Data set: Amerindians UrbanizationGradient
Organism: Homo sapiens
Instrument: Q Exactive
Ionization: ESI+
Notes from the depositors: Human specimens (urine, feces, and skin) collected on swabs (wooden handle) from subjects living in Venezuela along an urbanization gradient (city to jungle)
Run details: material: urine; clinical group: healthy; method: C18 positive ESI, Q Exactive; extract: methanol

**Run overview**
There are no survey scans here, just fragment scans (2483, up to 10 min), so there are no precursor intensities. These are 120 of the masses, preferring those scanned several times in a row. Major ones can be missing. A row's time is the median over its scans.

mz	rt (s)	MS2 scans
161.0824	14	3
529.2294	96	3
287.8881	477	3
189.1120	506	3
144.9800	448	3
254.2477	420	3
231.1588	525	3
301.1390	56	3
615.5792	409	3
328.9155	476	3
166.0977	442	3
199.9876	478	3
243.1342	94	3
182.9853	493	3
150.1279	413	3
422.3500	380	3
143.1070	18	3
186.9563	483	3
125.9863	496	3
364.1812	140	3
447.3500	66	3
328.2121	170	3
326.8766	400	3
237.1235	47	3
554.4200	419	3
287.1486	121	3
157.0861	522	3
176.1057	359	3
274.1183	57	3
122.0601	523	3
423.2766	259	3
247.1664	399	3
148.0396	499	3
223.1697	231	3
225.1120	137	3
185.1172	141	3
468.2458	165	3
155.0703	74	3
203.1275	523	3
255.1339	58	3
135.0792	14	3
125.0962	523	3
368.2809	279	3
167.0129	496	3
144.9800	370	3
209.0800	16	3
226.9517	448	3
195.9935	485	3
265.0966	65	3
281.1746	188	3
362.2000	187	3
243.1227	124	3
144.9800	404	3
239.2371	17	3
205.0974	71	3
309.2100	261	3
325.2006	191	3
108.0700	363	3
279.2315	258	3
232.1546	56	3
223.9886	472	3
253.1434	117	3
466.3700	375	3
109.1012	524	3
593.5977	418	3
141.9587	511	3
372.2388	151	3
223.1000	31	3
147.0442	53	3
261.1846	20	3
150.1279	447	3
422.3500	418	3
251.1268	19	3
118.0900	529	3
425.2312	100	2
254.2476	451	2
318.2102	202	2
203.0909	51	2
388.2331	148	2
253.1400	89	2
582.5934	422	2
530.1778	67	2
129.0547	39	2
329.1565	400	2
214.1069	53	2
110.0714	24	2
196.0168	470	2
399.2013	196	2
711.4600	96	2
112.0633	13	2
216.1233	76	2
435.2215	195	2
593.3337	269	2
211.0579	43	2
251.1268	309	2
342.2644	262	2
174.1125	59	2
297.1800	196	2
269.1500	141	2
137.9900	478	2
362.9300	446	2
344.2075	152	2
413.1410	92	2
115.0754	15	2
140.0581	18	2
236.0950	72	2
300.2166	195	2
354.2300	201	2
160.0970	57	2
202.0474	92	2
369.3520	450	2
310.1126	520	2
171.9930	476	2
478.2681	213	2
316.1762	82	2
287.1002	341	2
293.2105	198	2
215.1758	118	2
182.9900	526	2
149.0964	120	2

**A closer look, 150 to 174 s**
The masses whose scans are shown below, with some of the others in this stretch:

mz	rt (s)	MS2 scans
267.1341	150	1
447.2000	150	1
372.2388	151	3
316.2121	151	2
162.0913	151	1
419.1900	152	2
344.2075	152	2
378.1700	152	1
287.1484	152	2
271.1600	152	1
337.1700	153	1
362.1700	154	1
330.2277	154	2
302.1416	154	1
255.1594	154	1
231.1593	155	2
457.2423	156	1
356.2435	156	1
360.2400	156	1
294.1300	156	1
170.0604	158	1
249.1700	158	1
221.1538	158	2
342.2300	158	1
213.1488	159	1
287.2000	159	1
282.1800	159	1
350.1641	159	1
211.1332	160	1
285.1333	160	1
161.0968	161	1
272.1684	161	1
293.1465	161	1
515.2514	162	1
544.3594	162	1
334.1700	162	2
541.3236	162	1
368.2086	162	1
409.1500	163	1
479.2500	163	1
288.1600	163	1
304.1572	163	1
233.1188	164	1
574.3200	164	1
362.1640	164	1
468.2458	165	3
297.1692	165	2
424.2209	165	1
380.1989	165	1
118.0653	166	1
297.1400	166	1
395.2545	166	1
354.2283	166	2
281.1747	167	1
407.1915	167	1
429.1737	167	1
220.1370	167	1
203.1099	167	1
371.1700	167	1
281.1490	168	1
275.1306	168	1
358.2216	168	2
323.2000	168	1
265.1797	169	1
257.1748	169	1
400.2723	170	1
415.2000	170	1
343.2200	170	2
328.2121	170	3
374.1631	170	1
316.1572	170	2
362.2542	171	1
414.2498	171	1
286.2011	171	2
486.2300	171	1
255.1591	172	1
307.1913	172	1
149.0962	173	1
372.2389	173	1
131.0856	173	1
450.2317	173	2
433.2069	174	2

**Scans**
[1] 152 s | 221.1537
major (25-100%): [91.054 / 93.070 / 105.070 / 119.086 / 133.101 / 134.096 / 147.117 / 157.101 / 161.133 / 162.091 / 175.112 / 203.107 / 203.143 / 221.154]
Composition C14H21O2+; not identified further. (p = 1.00).
Fragment ions:
91.054 C7H7+
93.070 C7H9+
105.070 C8H9+
119.086 C9H11+
147.117 C11H15+ (C3H6O2 lost)
157.101 C12H13+
161.133 C12H17+ (C2H4O2 lost)
175.112 C12H15O+ (C2H6O lost)
203.143 C14H19O+ (H2O lost)
221.154 C14H21O2+ precursor

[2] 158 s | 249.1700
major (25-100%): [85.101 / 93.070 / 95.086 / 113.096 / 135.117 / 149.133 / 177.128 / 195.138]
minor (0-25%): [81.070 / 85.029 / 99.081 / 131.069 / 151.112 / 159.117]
C12H25O5+; most likely C12H24O5 as [M+H]+. No structure assigned. (p = 0.99).
Fragment ions:
81.070 C6H9+
85.029 C4H5O2+
85.101 C6H13+
93.070 C7H9+
95.086 C7H11+
99.081 C6H11O+
113.096 C7H13O+
135.117 C10H15+
149.133 C11H17+
151.112 C10H15O+
159.117 C12H15+
177.128 C12H17O+
195.138 C12H19O2+ (3 H2O lost)

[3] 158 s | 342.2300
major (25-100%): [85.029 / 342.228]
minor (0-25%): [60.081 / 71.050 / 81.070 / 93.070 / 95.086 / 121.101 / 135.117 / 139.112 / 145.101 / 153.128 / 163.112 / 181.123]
Best ion formula, uncertain: C18H32NO5+. (p = 0.77).
Fragment ions:
60.081 C3H10N+
71.050 C4H7O+
81.070 C6H9+
85.029 C4H5O2+
93.070 C7H9+
95.086 C7H11+
135.117 C10H15+
139.112 C9H15O+
145.101 C11H13+
153.128 C10H17O+
163.112 C11H15O+
181.123 C11H17O2+
342.228 C18H32NO5+ precursor

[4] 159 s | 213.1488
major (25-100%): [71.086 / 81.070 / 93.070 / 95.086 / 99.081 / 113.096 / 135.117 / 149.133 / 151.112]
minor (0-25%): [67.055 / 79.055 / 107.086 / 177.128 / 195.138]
Composition C12H21O3+; not identified further. (p = 1.00).
Fragment ions:
67.055 C5H7+
71.086 C5H11+
79.055 C6H7+
81.070 C6H9+
93.070 C7H9+
95.086 C7H11+
99.081 C6H11O+
107.086 C8H11+
113.096 C7H13O+
135.117 C10H15+ (C2H6O3 lost)
149.133 C11H17+ (CH2O2 + H2O lost)
151.112 C10H15O+ (C2H6O2 lost)
177.128 C12H17O+ (2 H2O lost)
195.138 C12H19O2+ (H2O lost)

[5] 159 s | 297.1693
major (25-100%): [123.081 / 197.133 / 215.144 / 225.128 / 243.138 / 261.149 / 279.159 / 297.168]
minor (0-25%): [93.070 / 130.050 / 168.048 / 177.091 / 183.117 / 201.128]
Composition C16H25O5+; not identified further. This ion alone may not settle the call. (p = 0.94).
Fragment ions:
93.070 C7H9+
123.081 C8H11O+
177.091 C11H13O2+
183.117 C14H15+
197.133 C15H17+
201.128 C14H17O+
215.144 C15H19O+
225.128 C16H17O+
243.138 C16H19O2+ (3 H2O lost)
261.149 C16H21O3+ (2 H2O lost)
279.159 C16H23O4+ (H2O lost)
297.168 C16H25O5+ precursor

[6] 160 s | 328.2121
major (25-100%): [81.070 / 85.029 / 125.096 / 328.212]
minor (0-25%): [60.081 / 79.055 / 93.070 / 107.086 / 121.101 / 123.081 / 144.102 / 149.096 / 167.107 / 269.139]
CAR 10:2;O, C17H29NO5, [M+H]+; acylcarnitine by its class-specific fragments.
Fragment ions:
60.081 C3H10N+
79.055 C6H7+
81.070 C6H9+
85.029 C4H5O2+
93.070 C7H9+
107.086 C8H11+
123.081 C8H11O+
125.096 C8H13O+
144.102 C7H14NO2+
149.096 C10H13O+
167.107 C10H15O2+
269.139 C14H21O5+ (C3H9N lost)
328.212 C17H30NO5+ precursor

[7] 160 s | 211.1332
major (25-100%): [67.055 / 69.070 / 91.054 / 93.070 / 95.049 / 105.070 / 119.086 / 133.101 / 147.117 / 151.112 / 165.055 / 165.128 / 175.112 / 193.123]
Composition C12H19O3+; not identified further. (p = 1.00).
Fragment ions:
67.055 C5H7+
69.070 C5H9+
91.054 C7H7+
93.070 C7H9+
95.049 C6H7O+
105.070 C8H9+
119.086 C9H11+ (C3H8O3 lost)
147.117 C11H15+ (CH2O2 + H2O lost)
151.112 C10H15O+ (C2H4O2 lost)
165.128 C11H17O+ (CH2O2 lost)
175.112 C12H15O+ (2 H2O lost)
193.123 C12H17O2+ (H2O lost)

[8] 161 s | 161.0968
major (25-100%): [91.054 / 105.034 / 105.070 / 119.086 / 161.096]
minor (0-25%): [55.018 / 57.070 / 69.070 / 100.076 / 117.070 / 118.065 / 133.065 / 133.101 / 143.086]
Level 4: C11H13O+.
Fragment ions:
55.018 C3H3O+
57.070 C4H9+
69.070 C5H9+ (C6H4O lost)
91.054 C7H7+ (C4H6O lost)
105.034 C7H5O+ (C4H8 lost)
105.070 C8H9+ (C3H4O lost)
117.070 C9H9+ (C2H4O lost)
119.086 C9H11+ (C2H2O lost)
133.065 C9H9O+ (C2H4 lost)
143.086 C11H11+ (H2O lost)
161.096 C11H13O+ precursor

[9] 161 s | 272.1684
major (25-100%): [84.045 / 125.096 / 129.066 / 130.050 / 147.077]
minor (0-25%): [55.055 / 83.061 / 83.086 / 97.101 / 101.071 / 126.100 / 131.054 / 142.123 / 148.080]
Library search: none. Formula: undetermined. Small ions: 147.077 C5H11N2O3+, 101.071 C4H9N2O+, 97.101 C7H13+, 84.045 C4H6NO+, 55.055 C4H7+.

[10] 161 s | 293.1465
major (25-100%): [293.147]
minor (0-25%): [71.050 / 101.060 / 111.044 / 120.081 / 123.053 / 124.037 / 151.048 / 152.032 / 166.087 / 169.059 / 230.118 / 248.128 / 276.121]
Tentatively the lipid FA 8:1 amide of glutamine (C13H22N2O4, [M+Na]+). (p = 0.50).
Fragment ions:
71.050 C4H7O+
101.060 C5H9O2+
111.044 C6H7O2+
120.081 C8H10N+
123.053 C4H8N2NaO+
124.037 C4H7NNaO2+
151.048 C5H8N2NaO2+
152.032 C5H7NNaO3+
166.087 C9H12NO2+
169.059 C5H10N2NaO3+
248.128 C12H19NNaO3+ (CH3NO lost)
276.121 C13H19NNaO4+ (NH3 lost)
293.147 C13H22N2NaO4+ precursor

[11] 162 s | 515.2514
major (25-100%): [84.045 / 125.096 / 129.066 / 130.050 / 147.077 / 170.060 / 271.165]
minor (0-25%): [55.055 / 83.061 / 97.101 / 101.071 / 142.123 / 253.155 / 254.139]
Best ion formula, uncertain: C26H35N4O7+. (p = 0.81). Class: Carboxylic acids and derivatives.
Fragment ions:
55.055 C4H7+
83.061 C4H7N2+
84.045 C4H6NO+
97.101 C7H13+
101.071 C4H9N2O+
125.096 C8H13O+
129.066 C5H9N2O2+
130.050 C5H8NO3+
142.123 C8H16NO+
147.077 C5H11N2O3+
170.060 C11H8NO+
254.139 C13H20NO4+
271.165 C13H23N2O4+

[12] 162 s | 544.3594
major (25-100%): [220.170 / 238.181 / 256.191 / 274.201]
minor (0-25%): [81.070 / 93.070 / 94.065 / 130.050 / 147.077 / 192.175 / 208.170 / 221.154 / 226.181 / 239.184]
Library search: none. Formula candidates: C27H50N3O8+ 0.11. Small ions: 130.050 C5H8NO3+.

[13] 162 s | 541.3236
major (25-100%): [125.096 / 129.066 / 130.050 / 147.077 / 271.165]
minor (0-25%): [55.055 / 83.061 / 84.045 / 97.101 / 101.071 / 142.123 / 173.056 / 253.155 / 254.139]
Elutes with scan 10, and the two masses fit one molecule, C13H22N2O4, as [M+Na]+ there and [2M+H]+ here. That would make the ion C26H45N4O8+.
Fragment ions:
55.055 C4H7+
83.061 C4H7N2+
84.045 C4H6NO+
97.101 C7H13+
101.071 C4H9N2O+
125.096 C8H13O+
129.066 C5H9N2O2+
130.050 C5H8NO3+
142.123 C8H16NO+
147.077 C5H11N2O3+
253.155 C13H21N2O3+
254.139 C13H20NO4+
271.165 C13H23N2O4+

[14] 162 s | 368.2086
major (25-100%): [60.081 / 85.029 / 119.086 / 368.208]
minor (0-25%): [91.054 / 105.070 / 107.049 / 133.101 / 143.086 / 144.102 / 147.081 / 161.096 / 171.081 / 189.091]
Tentatively the lipid CAR 12:4;O2 (C19H29NO6, [M+H]+). (p = 0.51).
Fragment ions:
60.081 C3H10N+
85.029 C4H5O2+
91.054 C7H7+
105.070 C8H9+
107.049 C7H7O+
119.086 C9H11+
143.086 C11H11+
144.102 C7H14NO2+
147.081 C10H11O+
161.096 C11H13O+
171.081 C12H11O+
189.091 C12H13O2+
368.208 C19H30NO6+ precursor

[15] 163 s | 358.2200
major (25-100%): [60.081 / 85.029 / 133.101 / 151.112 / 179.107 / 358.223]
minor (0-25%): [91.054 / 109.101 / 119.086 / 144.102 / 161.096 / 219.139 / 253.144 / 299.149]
Likely the lipid CAR 11:2;O2 (C18H31NO6, [M+H]+). (p = 0.79).
Fragment ions:
60.081 C3H10N+
85.029 C4H5O2+
91.054 C7H7+
109.101 C8H13+
119.086 C9H11+
144.102 C7H14NO2+
151.112 C10H15O+
161.096 C11H13O+
179.107 C11H15O2+
253.144 C14H21O4+
299.149 C15H23O6+ (C3H9N lost)
358.223 C18H32NO6+ precursor

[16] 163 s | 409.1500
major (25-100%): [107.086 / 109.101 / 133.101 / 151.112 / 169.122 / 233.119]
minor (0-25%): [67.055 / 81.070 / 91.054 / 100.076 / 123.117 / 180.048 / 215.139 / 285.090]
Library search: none. Formula candidates: C21H21N4O5+ 0.11. Mass differences fit C6H8O6 to 233.119. Small ions: 123.117 C9H15+, 109.101 C8H13+, 107.086 C8H11+, 91.054 C7H7+, 81.070 C6H9+, 67.055 C5H7+.

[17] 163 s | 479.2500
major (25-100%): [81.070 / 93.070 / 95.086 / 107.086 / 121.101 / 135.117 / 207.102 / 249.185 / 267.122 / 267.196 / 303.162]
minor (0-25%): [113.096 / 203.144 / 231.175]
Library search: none. Formula candidates: C22H39O11+ 0.51. Top candidate: [M+H]+ of C22H38O11. Under C22H39O11+: assigned product ions: 267.196 C16H27O3+, 249.185 C16H25O2+, 231.175 C16H23O+, 207.102 C12H15O3+, 203.144 C14H19O+, 135.117 C10H15+, 113.096 C7H13O+, 107.086 C8H11+, 95.086 C7H11+, 93.070 C7H9+, 81.070 C6H9+.

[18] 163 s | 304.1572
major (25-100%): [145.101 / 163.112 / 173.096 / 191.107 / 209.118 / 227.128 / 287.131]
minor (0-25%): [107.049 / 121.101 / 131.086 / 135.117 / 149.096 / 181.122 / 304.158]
Composition C14H26NO4S+; not identified further. A better scan would help confirm this. (p = 0.91).
Fragment ions:
107.049 C7H7O+
131.086 C10H11+
135.117 C10H15+
145.101 C11H13+
149.096 C10H13O+
163.112 C11H15O+
173.096 C12H13O+
181.122 C11H17O2+
191.107 C12H15O2+
209.118 C12H17O3+
227.128 C12H19O4+ (C2H7NS lost)
287.131 C14H23O4S+ (NH3 lost)
304.158 C14H26NO4S+ precursor

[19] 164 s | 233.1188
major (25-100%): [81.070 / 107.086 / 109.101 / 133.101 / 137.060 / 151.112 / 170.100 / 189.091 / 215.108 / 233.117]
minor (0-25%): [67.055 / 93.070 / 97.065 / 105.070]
C14H17O3+; most likely C14H16O3 as [M+H]+. No structure assigned. (p = 0.74).
Fragment ions:
67.055 C5H7+
81.070 C6H9+
93.070 C7H9+
97.065 C6H9O+
105.070 C8H9+
107.086 C8H11+
109.101 C8H13+
137.060 C8H9O2+ (C6H8O lost)
151.112 C10H15O+ (C4H2O2 lost)
189.091 C12H13O2+ (C2H4O lost)
215.108 C14H15O2+ (H2O lost)
233.117 C14H17O3+ precursor

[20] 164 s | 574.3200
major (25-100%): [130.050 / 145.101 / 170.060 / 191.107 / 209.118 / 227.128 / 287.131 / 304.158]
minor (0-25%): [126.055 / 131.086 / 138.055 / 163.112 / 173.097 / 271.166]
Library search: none. Formula: undetermined. Small ions: 145.101 C11H13+, 131.086 C10H11+, 130.050 C5H8NO3+.

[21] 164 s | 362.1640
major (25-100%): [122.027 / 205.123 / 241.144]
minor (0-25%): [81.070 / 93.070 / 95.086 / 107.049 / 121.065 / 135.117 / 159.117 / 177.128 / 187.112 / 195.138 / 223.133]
C16H28NO6S+; most likely C16H27NO6S as [M+H]+. No structure assigned. (p = 0.90). Class: Carboxylic acids and derivatives.
Fragment ions:
81.070 C6H9+
93.070 C7H9+
95.086 C7H11+
107.049 C7H7O+
121.065 C8H9O+
122.027 C3H8NO2S+
135.117 C10H15+
159.117 C12H15+
177.128 C12H17O+
187.112 C13H15O+
195.138 C12H19O2+
205.123 C13H17O2+
223.133 C13H19O3+
241.144 C13H21O4+

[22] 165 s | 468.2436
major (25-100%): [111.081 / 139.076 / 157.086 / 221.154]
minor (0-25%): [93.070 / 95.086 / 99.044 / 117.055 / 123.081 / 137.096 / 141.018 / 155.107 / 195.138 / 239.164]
C20H38NO11+; most likely C20H34O11 as [M+NH4]+. No structure assigned. A better scan would help confirm this. (p = 0.92).
Fragment ions:
93.070 C7H9+
95.086 C7H11+
99.044 C5H7O2+
111.081 C7H11O+
117.055 C5H9O3+
123.081 C8H11O+
137.096 C9H13O+
139.076 C8H11O2+
141.018 C6H5O4+
155.107 C9H15O2+
157.086 C8H13O3+
195.138 C12H19O2+
221.154 C14H21O2+
239.164 C14H23O3+

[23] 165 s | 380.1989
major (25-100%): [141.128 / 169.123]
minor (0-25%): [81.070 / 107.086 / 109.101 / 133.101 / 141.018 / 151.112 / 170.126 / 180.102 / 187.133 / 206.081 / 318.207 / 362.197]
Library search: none. Formula candidates: C20H31NO4P+ 0.33. Small ions: 109.101 C8H13+.

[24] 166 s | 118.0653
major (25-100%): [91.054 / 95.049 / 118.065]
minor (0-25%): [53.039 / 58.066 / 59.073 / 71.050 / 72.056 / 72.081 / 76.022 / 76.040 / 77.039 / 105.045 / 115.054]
Composition C8H8N+; not identified further.

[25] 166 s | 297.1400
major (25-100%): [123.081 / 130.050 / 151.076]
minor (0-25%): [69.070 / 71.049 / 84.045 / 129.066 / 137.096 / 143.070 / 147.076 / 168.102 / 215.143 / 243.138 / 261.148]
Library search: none. Formula: undetermined. Small ions: 147.076 C5H11N2O3+, 130.050 C5H8NO3+, 129.066 C5H9N2O2+, 84.045 C4H6NO+, 69.070 C5H9+.

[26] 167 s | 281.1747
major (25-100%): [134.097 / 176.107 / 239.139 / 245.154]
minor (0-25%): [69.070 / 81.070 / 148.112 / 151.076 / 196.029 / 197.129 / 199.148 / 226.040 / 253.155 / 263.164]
Composition C16H25O4+; not identified further. Some main peaks are unassigned, so the spectrum may be mixed.

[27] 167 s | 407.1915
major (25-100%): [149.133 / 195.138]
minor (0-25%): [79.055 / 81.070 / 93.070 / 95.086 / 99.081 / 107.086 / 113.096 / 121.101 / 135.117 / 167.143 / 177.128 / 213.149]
C18H31O10+; most likely C18H30O10 as [M+H]+. No structure assigned. (p = 0.96).
Fragment ions:
79.055 C6H7+
81.070 C6H9+
93.070 C7H9+
95.086 C7H11+
99.081 C6H11O+
107.086 C8H11+
113.096 C7H13O+
135.117 C10H15+
149.133 C11H17+
167.143 C11H19O+
177.128 C12H17O+
195.138 C12H19O2+
213.149 C12H21O3+

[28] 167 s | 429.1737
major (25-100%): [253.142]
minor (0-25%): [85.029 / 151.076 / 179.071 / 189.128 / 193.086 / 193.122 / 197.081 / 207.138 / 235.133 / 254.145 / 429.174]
Appears at about the same time as scan 27, and the two masses fit one molecule, C18H30O10, as [M+H]+ there and [M+Na]+ here. The ion is then C18H30NaO10+.
Fragment ions:
151.076 C9H11O2+
179.071 C10H11O3+
207.138 C13H19O2+
235.133 C14H19O3+
253.142 C12H22NaO4+
429.174 C18H30NaO10+ precursor

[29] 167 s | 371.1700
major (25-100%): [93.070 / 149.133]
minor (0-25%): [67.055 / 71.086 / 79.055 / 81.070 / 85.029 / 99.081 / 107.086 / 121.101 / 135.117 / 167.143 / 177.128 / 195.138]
Elutes with scan 27, and together they fit one molecule, C18H30O10, as [M+H]+ there and [M+H-2H2O]+ here. The ion is then C18H27O8+.
Fragment ions:
67.055 C5H7+
71.086 C5H11+
79.055 C6H7+
81.070 C6H9+
85.029 C4H5O2+
93.070 C7H9+
99.081 C6H11O+
107.086 C8H11+
135.117 C10H15+
149.133 C11H17+
167.143 C11H19O+
177.128 C12H17O+
195.138 C12H19O2+

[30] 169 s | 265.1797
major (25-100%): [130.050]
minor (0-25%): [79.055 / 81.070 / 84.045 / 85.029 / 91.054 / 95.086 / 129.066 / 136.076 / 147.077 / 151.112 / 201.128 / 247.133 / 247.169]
Best ion formula, uncertain: C16H25O3+. Some main peaks are unassigned, so the spectrum may be mixed.

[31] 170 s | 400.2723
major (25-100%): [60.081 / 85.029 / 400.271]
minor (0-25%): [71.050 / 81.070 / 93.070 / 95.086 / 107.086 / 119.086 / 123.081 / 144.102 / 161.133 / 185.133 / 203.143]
Tentatively the lipid CAR 14:2;O2 (C21H37NO6, [M+H]+). (p = 0.54).
Fragment ions:
60.081 C3H10N+
71.050 C4H7O+
81.070 C6H9+
85.029 C4H5O2+
93.070 C7H9+
95.086 C7H11+
107.086 C8H11+
119.086 C9H11+
123.081 C8H11O+
144.102 C7H14NO2+
161.133 C12H17+
185.133 C14H17+
203.143 C14H19O+
400.271 C21H38NO6+ precursor

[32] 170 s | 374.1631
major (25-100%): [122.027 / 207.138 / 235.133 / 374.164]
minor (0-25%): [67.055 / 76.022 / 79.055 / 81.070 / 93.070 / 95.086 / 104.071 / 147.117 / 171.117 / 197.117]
Composition C17H28NO6S+; not identified further. (p = 0.99). Class: Carboxylic acids and derivatives.
Fragment ions:
67.055 C5H7+
76.022 C2H6NS+
79.055 C6H7+
81.070 C6H9+
93.070 C7H9+
95.086 C7H11+
104.071 C4H10NO2+
122.027 C3H8NO2S+
147.117 C11H15+
171.117 C13H15+
197.117 C11H17O3+
207.138 C13H19O2+
235.133 C14H19O3+
374.164 C17H28NO6S+ precursor

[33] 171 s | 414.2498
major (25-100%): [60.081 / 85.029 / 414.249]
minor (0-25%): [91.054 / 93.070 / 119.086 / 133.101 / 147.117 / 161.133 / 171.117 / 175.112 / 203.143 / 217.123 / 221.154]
C21H36NO7+; most likely C21H35NO7 as [M+H]+. No structure assigned. (p = 0.94).
Fragment ions:
60.081 C3H10N+
85.029 C4H5O2+
91.054 C7H7+
93.070 C7H9+
119.086 C9H11+
147.117 C11H15+
161.133 C12H17+
171.117 C13H15+
175.112 C12H15O+
203.143 C14H19O+
217.123 C14H17O2+
221.154 C14H21O2+
414.249 C21H36NO7+ precursor

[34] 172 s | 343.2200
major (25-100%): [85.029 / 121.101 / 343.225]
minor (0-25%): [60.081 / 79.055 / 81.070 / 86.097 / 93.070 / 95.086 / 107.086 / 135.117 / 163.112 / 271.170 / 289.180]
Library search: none. Formula: undetermined. Small ions: 135.117 C10H15+, 107.086 C8H11+, 95.086 C7H11+, 93.070 C7H9+, 86.097 C5H12N+, 85.029 C4H5O2+, 81.070 C6H9+, 79.055 C6H7+, 60.081 C3H10N+.

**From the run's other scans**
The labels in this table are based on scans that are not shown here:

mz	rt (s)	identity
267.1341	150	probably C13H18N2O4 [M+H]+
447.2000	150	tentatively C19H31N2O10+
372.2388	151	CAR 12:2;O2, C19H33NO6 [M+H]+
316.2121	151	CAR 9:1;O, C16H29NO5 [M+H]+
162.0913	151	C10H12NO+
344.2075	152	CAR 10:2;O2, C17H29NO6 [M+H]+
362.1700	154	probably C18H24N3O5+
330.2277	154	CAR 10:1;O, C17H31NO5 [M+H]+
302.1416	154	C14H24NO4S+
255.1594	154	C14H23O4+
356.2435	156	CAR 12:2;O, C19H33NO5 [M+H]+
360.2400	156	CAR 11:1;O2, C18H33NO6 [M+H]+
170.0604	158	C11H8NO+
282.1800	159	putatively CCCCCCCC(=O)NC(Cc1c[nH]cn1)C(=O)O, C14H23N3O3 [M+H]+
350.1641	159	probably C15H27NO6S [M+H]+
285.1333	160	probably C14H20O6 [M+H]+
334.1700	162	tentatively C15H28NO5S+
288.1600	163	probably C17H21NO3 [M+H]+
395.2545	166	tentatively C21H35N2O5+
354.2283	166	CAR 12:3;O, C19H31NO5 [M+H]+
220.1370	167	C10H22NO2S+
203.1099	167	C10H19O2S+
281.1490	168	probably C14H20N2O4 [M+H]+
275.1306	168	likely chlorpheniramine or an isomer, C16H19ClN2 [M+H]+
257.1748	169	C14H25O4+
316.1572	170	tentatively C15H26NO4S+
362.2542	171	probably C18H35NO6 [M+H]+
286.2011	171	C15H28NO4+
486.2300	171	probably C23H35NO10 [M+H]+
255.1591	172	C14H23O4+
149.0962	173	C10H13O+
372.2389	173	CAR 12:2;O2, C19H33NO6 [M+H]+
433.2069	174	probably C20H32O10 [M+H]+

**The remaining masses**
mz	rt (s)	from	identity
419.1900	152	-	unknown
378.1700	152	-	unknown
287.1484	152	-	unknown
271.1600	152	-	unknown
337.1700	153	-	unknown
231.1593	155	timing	probably [M+H-H2O]+ of the molecule that gives 249.1700 (C12H24O5)
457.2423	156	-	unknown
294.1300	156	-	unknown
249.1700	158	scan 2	probably C12H24O5 [M+H]+
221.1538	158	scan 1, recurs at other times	C14H21O2+ (perhaps background, or a peak's tail)
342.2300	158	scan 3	tentatively C18H32NO5+
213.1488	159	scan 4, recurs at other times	C12H21O3+ (perhaps background, or a peak's tail)
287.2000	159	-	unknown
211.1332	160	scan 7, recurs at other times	C12H19O3+ (perhaps background, or a peak's tail)
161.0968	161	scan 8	C11H13O+
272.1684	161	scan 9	unknown
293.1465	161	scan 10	tentatively FA 8:1 amide of glutamine, C13H22N2O4 [M+Na]+
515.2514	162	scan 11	tentatively C26H35N4O7+
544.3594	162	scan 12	unknown
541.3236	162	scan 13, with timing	probably [2M+H]+ of the molecule that gives 293.1465 (tentatively FA 8:1 amide of glutamine)
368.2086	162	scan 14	tentatively CAR 12:4;O2, C19H29NO6 [M+H]+
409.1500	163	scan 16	unknown
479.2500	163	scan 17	unknown
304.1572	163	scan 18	probably C14H26NO4S+
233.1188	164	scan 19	probably C14H16O3 [M+H]+
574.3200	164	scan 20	unknown
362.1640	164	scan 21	probably C16H27NO6S [M+H]+
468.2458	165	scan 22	probably C20H34O11 [M+NH4]+
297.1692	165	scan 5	probably C16H25O5+
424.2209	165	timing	probably [M+NH4]+ of the molecule that gives 407.1915 (C18H30O10)
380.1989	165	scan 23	unknown
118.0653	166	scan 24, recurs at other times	probably C8H8N+ (perhaps background, or a peak's tail)
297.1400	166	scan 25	unknown
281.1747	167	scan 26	probably C16H25O4+ (the spectrum may be mixed)
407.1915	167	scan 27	probably C18H30O10 [M+H]+
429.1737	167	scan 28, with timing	probably [M+Na]+ of the molecule that gives 407.1915 (C18H30O10)
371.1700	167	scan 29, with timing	probably [M+H-2H2O]+ of the molecule that gives 407.1915 (C18H30O10)
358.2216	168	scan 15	likely CAR 11:2;O2, C18H31NO6 [M+H]+
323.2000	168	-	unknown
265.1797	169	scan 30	tentatively C16H25O3+ (the spectrum may be mixed)
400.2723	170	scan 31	tentatively CAR 14:2;O2, C21H37NO6 [M+H]+
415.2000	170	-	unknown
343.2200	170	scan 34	unknown
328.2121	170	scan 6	CAR 10:2;O, C17H29NO5 [M+H]+
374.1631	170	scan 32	C17H28NO6S+
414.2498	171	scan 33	probably C21H35NO7 [M+H]+
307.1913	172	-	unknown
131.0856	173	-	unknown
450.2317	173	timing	probably [M+NH4]+ of the molecule that gives 433.2069 (C20H32O10)

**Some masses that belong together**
- At 158 s, 2 masses probably come from one molecule, C12H24O5: 249.1700 [M+H]+ and 231.1593 [M+H-H2O]+.
- At 161 s, 2 masses probably come from one molecule, tentatively FA 8:1 amide of glutamine (C13H22N2O4): 293.1465 [M+Na]+ and 541.3236 [2M+H]+.
- At 167 s, 4 masses probably come from one molecule, C18H30O10: 407.1915 [M+H]+, 429.1737 [M+Na]+, 424.2209 [M+NH4]+ and 371.1700 [M+H-2H2O]+.
- At 174 s, 2 masses probably come from one molecule, C20H32O10: 433.2069 [M+H]+ and 450.2317 [M+NH4]+.